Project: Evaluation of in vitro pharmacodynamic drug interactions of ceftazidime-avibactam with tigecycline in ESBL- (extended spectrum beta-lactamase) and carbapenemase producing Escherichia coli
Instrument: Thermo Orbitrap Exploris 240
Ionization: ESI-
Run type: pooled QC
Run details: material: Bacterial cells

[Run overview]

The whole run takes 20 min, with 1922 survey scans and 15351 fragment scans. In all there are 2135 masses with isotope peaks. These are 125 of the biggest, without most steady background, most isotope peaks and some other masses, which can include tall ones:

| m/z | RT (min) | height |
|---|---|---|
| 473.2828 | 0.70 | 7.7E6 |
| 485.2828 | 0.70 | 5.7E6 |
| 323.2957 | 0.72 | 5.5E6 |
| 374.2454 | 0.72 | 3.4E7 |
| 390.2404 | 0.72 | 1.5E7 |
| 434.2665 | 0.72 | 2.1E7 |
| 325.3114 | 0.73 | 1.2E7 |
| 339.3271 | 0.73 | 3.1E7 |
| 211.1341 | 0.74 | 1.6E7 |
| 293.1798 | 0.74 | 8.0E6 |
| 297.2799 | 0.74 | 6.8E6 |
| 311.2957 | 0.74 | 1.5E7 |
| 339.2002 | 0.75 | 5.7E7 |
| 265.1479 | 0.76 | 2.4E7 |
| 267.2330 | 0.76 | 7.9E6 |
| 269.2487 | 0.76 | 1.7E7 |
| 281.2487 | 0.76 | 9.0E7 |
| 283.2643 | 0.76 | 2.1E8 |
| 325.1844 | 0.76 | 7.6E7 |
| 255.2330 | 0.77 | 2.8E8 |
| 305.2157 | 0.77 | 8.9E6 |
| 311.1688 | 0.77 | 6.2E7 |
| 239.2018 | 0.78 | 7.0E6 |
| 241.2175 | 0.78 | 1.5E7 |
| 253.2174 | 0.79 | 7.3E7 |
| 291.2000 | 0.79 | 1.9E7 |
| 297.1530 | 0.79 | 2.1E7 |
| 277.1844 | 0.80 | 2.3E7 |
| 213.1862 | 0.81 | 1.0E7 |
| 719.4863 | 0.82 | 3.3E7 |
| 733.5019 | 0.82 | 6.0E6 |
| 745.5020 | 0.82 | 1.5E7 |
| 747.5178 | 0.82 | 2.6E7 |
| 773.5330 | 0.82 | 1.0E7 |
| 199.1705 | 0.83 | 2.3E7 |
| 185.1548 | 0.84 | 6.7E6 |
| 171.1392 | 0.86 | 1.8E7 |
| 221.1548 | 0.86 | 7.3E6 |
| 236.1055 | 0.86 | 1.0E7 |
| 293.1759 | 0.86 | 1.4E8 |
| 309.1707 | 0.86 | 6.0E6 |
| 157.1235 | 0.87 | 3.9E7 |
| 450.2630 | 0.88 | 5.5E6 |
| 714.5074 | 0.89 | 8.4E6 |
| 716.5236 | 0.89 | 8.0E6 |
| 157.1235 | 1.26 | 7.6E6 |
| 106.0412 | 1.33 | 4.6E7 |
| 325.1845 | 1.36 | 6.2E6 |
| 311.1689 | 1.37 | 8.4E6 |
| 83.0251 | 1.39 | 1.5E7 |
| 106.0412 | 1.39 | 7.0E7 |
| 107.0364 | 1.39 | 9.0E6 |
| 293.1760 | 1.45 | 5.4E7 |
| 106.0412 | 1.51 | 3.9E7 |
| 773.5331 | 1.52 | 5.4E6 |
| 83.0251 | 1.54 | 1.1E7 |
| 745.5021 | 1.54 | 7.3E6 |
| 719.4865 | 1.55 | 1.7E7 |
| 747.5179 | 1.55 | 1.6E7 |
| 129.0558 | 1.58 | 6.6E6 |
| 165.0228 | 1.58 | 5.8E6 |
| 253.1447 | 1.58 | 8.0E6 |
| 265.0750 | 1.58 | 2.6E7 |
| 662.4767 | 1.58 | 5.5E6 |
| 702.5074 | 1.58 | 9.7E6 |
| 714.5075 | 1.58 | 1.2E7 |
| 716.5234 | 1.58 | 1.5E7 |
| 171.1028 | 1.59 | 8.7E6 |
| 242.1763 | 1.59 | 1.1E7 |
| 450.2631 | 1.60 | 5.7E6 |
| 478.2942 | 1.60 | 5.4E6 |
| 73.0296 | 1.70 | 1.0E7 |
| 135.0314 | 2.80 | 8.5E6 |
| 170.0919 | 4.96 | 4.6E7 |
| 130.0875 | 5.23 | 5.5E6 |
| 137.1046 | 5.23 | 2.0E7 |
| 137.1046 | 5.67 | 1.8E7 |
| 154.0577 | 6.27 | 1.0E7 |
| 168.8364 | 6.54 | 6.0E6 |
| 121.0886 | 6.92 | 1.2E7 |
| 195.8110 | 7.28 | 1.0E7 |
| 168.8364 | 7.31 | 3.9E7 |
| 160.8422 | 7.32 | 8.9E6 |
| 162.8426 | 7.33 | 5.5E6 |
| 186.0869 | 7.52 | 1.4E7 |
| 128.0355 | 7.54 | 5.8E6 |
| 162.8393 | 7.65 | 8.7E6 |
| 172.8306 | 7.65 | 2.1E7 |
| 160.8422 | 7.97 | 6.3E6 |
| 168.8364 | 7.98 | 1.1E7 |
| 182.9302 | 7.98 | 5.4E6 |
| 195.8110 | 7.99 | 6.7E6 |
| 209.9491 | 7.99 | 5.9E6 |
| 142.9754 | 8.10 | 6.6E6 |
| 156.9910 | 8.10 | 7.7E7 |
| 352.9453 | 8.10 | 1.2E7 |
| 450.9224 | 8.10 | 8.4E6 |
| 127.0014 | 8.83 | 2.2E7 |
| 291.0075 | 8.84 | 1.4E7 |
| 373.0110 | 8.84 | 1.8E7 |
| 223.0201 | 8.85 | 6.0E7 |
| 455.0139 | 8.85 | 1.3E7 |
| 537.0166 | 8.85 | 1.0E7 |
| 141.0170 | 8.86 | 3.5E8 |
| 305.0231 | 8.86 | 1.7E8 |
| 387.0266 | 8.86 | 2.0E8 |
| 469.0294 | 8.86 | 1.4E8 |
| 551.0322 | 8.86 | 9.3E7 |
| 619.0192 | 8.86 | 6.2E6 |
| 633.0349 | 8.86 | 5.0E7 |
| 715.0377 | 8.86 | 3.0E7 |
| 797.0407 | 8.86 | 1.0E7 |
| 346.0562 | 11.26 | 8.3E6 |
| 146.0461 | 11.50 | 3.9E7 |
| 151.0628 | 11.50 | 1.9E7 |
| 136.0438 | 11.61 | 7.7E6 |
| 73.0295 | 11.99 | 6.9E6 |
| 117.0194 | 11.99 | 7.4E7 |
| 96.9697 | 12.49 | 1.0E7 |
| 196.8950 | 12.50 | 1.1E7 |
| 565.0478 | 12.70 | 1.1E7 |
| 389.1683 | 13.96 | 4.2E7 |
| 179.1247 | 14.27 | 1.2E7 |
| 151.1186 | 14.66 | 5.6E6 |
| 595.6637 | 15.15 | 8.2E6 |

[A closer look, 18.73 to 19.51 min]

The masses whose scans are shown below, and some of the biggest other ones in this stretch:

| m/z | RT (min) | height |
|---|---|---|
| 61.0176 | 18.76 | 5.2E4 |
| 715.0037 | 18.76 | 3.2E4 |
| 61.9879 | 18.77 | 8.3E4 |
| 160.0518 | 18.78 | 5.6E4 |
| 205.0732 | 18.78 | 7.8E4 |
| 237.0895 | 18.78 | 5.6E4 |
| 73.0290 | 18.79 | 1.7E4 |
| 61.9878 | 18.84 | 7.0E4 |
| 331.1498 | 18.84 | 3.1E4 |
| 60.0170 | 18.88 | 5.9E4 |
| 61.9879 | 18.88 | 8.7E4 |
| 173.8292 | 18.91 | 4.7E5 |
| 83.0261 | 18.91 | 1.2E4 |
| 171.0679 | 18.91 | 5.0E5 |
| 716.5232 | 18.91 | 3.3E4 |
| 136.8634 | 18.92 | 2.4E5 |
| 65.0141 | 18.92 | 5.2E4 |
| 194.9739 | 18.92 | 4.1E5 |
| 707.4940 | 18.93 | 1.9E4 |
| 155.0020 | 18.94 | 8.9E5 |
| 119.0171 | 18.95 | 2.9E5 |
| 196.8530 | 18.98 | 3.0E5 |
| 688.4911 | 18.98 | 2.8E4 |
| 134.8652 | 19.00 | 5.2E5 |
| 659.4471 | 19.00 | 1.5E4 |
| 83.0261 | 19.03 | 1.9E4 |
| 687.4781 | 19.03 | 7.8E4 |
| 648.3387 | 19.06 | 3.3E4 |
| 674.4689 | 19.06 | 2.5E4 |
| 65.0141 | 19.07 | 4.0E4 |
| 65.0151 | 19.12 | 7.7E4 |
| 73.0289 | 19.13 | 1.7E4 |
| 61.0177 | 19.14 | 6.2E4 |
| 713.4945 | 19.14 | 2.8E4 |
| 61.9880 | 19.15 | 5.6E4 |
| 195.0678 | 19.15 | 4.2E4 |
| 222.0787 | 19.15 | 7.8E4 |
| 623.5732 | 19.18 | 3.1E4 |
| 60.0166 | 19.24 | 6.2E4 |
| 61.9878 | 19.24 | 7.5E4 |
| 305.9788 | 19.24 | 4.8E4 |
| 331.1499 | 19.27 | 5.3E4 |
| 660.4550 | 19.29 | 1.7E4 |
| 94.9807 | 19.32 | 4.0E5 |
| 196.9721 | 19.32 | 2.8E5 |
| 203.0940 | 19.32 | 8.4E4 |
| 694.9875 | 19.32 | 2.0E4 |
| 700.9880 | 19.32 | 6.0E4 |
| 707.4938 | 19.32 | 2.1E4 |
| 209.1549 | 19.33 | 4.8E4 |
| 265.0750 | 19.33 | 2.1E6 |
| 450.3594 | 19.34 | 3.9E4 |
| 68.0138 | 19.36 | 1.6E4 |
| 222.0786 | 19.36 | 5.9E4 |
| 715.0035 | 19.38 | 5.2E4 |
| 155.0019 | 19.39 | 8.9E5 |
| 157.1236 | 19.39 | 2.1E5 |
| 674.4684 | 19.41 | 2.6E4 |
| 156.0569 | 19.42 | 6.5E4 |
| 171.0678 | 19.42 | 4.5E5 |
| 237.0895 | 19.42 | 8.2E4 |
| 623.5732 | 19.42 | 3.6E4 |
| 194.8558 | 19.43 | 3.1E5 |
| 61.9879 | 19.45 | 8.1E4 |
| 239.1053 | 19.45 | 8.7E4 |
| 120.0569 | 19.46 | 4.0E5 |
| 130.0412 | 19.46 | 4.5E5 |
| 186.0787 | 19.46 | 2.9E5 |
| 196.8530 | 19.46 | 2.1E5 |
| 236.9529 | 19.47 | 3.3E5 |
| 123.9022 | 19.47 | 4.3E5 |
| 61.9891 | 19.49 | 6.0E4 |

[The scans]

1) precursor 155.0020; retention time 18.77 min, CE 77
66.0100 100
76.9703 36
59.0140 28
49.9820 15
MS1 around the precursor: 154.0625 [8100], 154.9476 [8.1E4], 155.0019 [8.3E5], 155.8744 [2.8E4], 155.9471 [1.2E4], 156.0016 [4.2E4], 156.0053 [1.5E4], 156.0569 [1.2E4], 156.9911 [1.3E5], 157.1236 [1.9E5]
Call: Best ion formula, uncertain: C3H7O5S-. A better scan would help confirm this.

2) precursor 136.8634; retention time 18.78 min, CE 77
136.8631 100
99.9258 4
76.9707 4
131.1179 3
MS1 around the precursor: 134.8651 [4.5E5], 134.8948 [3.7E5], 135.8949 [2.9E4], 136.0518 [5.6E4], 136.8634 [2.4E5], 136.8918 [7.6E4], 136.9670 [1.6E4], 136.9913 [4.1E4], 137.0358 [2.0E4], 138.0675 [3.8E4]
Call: Reads as inorganic or metal-containing ion. A better scan would help confirm this.

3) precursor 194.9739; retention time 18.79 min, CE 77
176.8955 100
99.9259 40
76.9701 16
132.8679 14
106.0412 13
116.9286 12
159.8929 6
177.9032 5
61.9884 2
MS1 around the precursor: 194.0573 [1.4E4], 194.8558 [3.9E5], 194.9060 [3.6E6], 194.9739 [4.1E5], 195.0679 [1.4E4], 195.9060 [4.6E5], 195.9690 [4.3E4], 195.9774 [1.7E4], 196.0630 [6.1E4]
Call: Reads as inorganic or metal-containing ion. The spectrum may be mixed.

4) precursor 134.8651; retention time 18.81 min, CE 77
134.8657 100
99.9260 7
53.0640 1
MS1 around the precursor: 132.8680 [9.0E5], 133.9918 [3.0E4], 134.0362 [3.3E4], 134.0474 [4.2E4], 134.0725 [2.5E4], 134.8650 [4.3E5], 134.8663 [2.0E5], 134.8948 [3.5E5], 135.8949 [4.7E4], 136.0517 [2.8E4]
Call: Reads as inorganic or metal-containing ion. A better scan would help confirm this. The spectrum may be mixed.

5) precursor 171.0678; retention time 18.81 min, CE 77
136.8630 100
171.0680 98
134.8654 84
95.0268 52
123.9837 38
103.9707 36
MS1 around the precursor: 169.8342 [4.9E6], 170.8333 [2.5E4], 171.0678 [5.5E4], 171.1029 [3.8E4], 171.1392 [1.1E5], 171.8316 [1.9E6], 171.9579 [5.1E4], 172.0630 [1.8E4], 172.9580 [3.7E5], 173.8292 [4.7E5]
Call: Ion formula C9H7N4-; adduct and structure open. A better scan would help confirm this. Much of the strong signal is not assigned to this ion. The spectrum may be mixed.

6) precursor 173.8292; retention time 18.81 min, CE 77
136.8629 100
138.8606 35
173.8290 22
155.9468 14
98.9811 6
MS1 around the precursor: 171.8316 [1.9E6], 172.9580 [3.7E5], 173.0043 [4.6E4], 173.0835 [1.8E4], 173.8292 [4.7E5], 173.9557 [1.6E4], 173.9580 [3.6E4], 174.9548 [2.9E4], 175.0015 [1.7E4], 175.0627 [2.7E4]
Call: Reads as inorganic or metal-containing ion.

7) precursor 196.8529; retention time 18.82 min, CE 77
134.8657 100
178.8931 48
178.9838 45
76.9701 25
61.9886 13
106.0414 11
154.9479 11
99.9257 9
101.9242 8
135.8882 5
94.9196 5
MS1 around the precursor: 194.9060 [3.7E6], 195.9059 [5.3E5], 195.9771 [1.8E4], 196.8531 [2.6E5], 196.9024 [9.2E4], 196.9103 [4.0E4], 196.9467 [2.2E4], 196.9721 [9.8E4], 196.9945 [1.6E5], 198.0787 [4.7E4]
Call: Reads as inorganic or metal-containing ion. The spectrum may be mixed.

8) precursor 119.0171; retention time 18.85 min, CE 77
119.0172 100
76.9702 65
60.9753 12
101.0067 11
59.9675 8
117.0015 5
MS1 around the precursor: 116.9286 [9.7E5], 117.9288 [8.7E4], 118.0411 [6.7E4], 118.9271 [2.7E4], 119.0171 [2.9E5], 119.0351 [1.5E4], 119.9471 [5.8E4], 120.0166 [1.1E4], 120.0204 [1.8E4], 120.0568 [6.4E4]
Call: Best ion formula, uncertain: C4H7O2S-.
Assigned peaks: 119.0172 = C4H7O2S- precursor; 101.0067 = C4H5OS- (H2O lost); 76.9702 = CHO2S- (C3H6 lost); 60.9753 = CHOS- (C3H6O lost)

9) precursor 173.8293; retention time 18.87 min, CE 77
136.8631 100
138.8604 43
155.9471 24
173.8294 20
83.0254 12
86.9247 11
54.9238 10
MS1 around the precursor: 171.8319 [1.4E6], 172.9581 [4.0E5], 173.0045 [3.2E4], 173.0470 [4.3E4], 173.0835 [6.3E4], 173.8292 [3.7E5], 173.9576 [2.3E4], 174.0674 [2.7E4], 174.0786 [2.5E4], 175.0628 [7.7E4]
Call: Reads as inorganic or metal-containing ion.

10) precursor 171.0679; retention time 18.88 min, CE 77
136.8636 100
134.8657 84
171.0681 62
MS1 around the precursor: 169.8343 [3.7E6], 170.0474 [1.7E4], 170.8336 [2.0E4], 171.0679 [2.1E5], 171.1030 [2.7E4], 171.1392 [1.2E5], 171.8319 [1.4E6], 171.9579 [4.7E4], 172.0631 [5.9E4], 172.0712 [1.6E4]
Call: Ion formula C9H7N4-; adduct and structure open. A better scan would help confirm this.

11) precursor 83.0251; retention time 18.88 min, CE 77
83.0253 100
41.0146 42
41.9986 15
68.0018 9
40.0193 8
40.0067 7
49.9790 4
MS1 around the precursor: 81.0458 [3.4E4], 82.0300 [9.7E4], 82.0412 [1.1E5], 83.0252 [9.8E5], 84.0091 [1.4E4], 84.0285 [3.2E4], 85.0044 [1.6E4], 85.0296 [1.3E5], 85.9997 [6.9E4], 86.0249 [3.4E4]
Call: Likely formula C3H4N2O ([M-H]-, ion C3H3N2O-).
Chance of each structure for C3H4N2O [M-H]-: N-cyanoacetamide, CC(=O)NC#N, p=0.31; something else, p=0.69
Assigned peaks: 83.0253 = C3H3N2O- precursor; 68.0018 = C2N2O-•; 41.9986 = CNO- (C2H3N lost); 40.0193 = C2H2N- (HNCO lost)

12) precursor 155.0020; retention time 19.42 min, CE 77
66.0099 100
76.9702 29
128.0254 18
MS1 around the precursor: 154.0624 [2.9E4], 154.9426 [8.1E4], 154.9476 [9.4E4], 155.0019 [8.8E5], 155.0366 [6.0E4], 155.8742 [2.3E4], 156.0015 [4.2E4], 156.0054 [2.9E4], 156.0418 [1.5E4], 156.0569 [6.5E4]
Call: Best ion formula, uncertain: C3H7O5S-. A better scan would help confirm this.

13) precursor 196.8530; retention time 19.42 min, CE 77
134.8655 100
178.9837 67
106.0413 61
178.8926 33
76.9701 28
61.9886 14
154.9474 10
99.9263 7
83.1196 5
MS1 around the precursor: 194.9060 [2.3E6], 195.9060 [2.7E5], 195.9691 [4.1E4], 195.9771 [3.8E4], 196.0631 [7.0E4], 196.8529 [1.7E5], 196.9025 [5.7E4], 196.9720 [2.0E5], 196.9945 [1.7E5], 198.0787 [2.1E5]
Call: Reads as inorganic or metal-containing ion. The spectrum may be mixed.

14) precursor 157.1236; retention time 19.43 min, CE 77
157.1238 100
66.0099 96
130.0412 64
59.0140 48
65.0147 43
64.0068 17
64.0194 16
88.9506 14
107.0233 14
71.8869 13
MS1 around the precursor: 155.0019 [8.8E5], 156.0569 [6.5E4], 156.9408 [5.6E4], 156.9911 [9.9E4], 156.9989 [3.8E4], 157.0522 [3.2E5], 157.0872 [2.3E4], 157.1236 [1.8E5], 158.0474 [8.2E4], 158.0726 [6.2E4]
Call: Ion formula C9H17O2-; adduct and structure open. The spectrum may be mixed.

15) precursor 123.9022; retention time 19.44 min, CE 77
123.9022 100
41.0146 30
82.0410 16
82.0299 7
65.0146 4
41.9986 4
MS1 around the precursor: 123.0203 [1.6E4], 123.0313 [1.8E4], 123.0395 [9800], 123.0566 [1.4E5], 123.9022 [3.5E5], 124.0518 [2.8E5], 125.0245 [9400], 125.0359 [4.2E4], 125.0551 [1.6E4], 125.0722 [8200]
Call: Unknown.

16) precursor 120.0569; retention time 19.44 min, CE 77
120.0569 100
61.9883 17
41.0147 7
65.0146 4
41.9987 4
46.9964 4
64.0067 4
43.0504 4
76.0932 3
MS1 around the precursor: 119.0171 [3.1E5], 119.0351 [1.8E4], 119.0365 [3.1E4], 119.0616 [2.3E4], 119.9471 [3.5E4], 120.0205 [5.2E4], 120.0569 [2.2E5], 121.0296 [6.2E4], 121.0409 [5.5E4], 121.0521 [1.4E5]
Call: Ion formula C6H6N3-; adduct and structure open. A better scan would help confirm this.

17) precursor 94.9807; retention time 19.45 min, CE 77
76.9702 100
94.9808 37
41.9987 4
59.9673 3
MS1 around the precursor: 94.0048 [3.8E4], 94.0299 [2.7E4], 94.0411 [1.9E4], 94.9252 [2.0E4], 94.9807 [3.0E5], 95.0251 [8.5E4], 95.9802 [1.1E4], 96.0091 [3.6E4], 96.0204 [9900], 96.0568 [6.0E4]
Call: Ion formula CH3O3S-; adduct and structure open. A better scan would help confirm this.
Chance of each structure for CH4O3S [M-H]-: Methanesulfonic acid, CS(=O)(=O)O, p=0.23; C=S(=O)(O)O, p=0.03; something else, p=0.74
Assigned peaks: 94.9808 = CH3O3S- precursor; 76.9702 = CHO2S- (H2O lost)

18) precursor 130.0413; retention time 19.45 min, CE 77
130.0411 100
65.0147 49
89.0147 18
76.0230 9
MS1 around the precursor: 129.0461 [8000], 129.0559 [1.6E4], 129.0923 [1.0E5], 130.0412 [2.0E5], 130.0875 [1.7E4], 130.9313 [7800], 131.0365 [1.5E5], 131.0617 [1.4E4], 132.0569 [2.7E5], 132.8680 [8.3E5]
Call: Likely formula C7H5N3 ([M-H]-, ion C7H4N3-).
Chance of each structure for C7H5N3 [M-H]-: 2-(1,3-dihydropyrrol-2-ylidene)propanedinitrile, N#CC(C#N)=C1CC=CN1, p=0.14; 3,4,7-triazabicyclo[4.3.1]deca-1(10),2,4,6,8-pentaene, C1=NN=Cc2cc1ccn2, p=0.03; 3-(2-methylpyrazol-3-yl)prop-2-ynenitrile, Cn1nccc1C#CC#N, p=0.03; something else, p=0.80
Assigned peaks: 130.0411 = C7H4N3- precursor; 65.0147 = C3HN2- (C4H3N lost)

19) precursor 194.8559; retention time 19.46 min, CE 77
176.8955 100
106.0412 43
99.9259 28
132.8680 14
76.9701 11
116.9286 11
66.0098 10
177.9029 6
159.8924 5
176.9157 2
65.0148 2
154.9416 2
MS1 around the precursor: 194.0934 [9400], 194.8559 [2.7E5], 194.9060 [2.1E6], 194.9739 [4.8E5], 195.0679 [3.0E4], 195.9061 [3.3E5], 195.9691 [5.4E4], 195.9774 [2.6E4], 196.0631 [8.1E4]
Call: Reads as inorganic or metal-containing ion. The spectrum may be mixed.

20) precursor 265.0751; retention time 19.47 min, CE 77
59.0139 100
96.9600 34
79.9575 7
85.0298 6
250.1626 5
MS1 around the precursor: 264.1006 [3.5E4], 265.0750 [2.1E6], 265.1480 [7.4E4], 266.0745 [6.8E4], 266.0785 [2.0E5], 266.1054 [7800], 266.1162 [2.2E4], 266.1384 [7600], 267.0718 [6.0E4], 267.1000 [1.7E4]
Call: Ion formula C10H17O6S-; adduct and structure open. A better scan would help confirm this.
Assigned peaks: 96.9600 = HO4S-; 85.0298 = C4H5O2-; 59.0139 = C2H3O2-

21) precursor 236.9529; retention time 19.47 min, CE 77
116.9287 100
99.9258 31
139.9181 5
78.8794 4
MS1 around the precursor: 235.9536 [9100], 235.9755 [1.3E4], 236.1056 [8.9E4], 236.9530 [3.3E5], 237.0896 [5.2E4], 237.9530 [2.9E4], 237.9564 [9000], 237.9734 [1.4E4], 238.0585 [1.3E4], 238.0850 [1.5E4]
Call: Reads as inorganic or metal-containing ion.

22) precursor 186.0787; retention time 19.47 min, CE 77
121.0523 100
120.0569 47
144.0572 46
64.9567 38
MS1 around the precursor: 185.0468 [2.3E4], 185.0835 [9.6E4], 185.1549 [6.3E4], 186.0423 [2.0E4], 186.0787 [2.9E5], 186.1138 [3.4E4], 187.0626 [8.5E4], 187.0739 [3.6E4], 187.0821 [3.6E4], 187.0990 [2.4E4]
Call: Likely formula C9H9N5 ([M-H]-, ion C9H8N5-).
Assigned peaks: 144.0572 = C8H6N3- (CH2N2 lost); 121.0523 = C5H5N4- (C4H3N lost); 120.0569 = C6H6N3- (C3H2N2 lost)

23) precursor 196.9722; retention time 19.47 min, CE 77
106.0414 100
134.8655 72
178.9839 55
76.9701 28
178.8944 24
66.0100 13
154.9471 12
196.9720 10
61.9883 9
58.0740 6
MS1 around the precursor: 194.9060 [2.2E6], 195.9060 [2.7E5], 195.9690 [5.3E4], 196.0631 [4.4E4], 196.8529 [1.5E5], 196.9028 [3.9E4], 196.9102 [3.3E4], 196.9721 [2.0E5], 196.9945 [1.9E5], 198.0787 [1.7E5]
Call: Reads as inorganic or metal-containing ion. The spectrum may be mixed.

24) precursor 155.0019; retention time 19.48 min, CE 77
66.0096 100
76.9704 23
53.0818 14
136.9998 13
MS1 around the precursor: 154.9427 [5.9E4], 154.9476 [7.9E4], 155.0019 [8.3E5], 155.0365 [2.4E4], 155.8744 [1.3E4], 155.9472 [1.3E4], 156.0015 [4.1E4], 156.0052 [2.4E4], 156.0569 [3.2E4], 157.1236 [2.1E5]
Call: Best ion formula, uncertain: C3H7O5S-. A better scan would help confirm this.

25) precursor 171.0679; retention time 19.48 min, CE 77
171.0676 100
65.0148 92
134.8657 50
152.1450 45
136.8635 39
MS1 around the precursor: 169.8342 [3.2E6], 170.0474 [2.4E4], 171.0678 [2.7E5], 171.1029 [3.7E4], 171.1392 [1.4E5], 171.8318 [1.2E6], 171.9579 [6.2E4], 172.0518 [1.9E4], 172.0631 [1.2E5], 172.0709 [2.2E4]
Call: Ion formula C9H7N4-; adduct and structure open. A better scan would help confirm this.

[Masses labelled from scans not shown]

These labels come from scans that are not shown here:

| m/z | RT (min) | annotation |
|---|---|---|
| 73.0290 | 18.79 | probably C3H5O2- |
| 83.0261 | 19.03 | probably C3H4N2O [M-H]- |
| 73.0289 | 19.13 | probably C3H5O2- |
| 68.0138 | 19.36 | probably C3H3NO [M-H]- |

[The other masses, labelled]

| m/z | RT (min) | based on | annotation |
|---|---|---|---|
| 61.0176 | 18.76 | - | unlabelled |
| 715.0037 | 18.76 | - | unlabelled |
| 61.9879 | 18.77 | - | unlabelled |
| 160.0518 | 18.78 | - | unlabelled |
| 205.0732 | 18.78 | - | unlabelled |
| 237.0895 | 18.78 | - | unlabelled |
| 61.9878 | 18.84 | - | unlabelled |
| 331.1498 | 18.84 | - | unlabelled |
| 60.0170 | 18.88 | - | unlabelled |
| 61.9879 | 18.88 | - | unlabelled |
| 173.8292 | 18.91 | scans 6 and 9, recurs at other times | probably an inorganic or metal-containing ion (perhaps background, or a peak's tail) |
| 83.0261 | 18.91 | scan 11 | probably C3H4N2O [M-H]- |
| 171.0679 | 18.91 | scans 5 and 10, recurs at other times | probably C9H7N4- (the spectrum may be mixed) (perhaps background, or a peak's tail) |
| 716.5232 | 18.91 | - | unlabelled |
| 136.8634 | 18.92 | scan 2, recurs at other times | probably an inorganic or metal-containing ion (perhaps background, or a peak's tail) |
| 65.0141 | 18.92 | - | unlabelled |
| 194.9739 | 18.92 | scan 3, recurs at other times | probably an inorganic or metal-containing ion (perhaps background, or a peak's tail) |
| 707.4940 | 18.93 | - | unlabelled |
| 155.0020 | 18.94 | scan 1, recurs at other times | tentatively C3H7O5S- (perhaps background, or a peak's tail) |
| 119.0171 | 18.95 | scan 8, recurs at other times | tentatively C4H7O2S- (perhaps background, or a peak's tail) |
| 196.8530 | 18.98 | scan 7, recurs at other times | probably an inorganic or metal-containing ion (perhaps background, or a peak's tail) |
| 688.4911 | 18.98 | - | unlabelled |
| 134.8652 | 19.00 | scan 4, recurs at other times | probably an inorganic or metal-containing ion (perhaps background, or a peak's tail) |
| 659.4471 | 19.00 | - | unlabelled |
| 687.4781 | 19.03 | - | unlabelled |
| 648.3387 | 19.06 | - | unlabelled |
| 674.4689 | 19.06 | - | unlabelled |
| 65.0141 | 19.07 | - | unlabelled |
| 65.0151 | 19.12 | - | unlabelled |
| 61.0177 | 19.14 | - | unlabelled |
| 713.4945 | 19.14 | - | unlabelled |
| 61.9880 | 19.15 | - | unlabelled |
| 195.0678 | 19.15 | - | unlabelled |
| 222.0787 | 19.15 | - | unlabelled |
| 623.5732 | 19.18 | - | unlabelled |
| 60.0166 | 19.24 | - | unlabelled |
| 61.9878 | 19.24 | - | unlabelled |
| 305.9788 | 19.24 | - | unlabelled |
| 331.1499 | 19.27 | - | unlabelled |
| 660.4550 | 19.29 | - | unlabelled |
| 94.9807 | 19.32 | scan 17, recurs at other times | probably CH3O3S- (perhaps background, or a peak's tail) |
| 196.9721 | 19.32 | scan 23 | probably an inorganic or metal-containing ion |
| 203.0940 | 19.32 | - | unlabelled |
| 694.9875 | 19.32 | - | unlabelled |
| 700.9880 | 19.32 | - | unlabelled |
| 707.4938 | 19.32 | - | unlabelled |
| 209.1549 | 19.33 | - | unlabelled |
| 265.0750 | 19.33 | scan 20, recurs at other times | probably C10H17O6S- (perhaps background, or a peak's tail) |
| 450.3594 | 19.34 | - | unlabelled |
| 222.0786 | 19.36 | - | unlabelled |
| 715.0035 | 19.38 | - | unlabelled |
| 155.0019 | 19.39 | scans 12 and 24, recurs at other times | tentatively C3H7O5S- (perhaps background, or a peak's tail) |
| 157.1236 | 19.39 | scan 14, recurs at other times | probably C9H17O2- (the spectrum may be mixed) (perhaps background, or a peak's tail) |
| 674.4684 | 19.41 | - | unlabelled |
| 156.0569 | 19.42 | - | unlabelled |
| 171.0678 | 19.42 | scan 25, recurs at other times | probably C9H7N4- (perhaps background, or a peak's tail) |
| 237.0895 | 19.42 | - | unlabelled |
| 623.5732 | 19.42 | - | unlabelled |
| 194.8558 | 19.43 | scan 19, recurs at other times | probably an inorganic or metal-containing ion (perhaps background, or a peak's tail) |
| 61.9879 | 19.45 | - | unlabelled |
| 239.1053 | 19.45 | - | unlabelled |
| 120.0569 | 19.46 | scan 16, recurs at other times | probably C6H6N3- (perhaps background, or a peak's tail) |
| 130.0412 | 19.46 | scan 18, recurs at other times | probably C7H5N3 [M-H]- (perhaps background, or a peak's tail) |
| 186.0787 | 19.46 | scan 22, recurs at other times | probably C9H9N5 [M-H]- (perhaps background, or a peak's tail) |
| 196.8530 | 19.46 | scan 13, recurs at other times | probably an inorganic or metal-containing ion (perhaps background, or a peak's tail) |
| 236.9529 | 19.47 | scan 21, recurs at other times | probably an inorganic or metal-containing ion (perhaps background, or a peak's tail) |
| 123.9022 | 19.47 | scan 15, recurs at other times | unlabelled (perhaps background, or a peak's tail) |
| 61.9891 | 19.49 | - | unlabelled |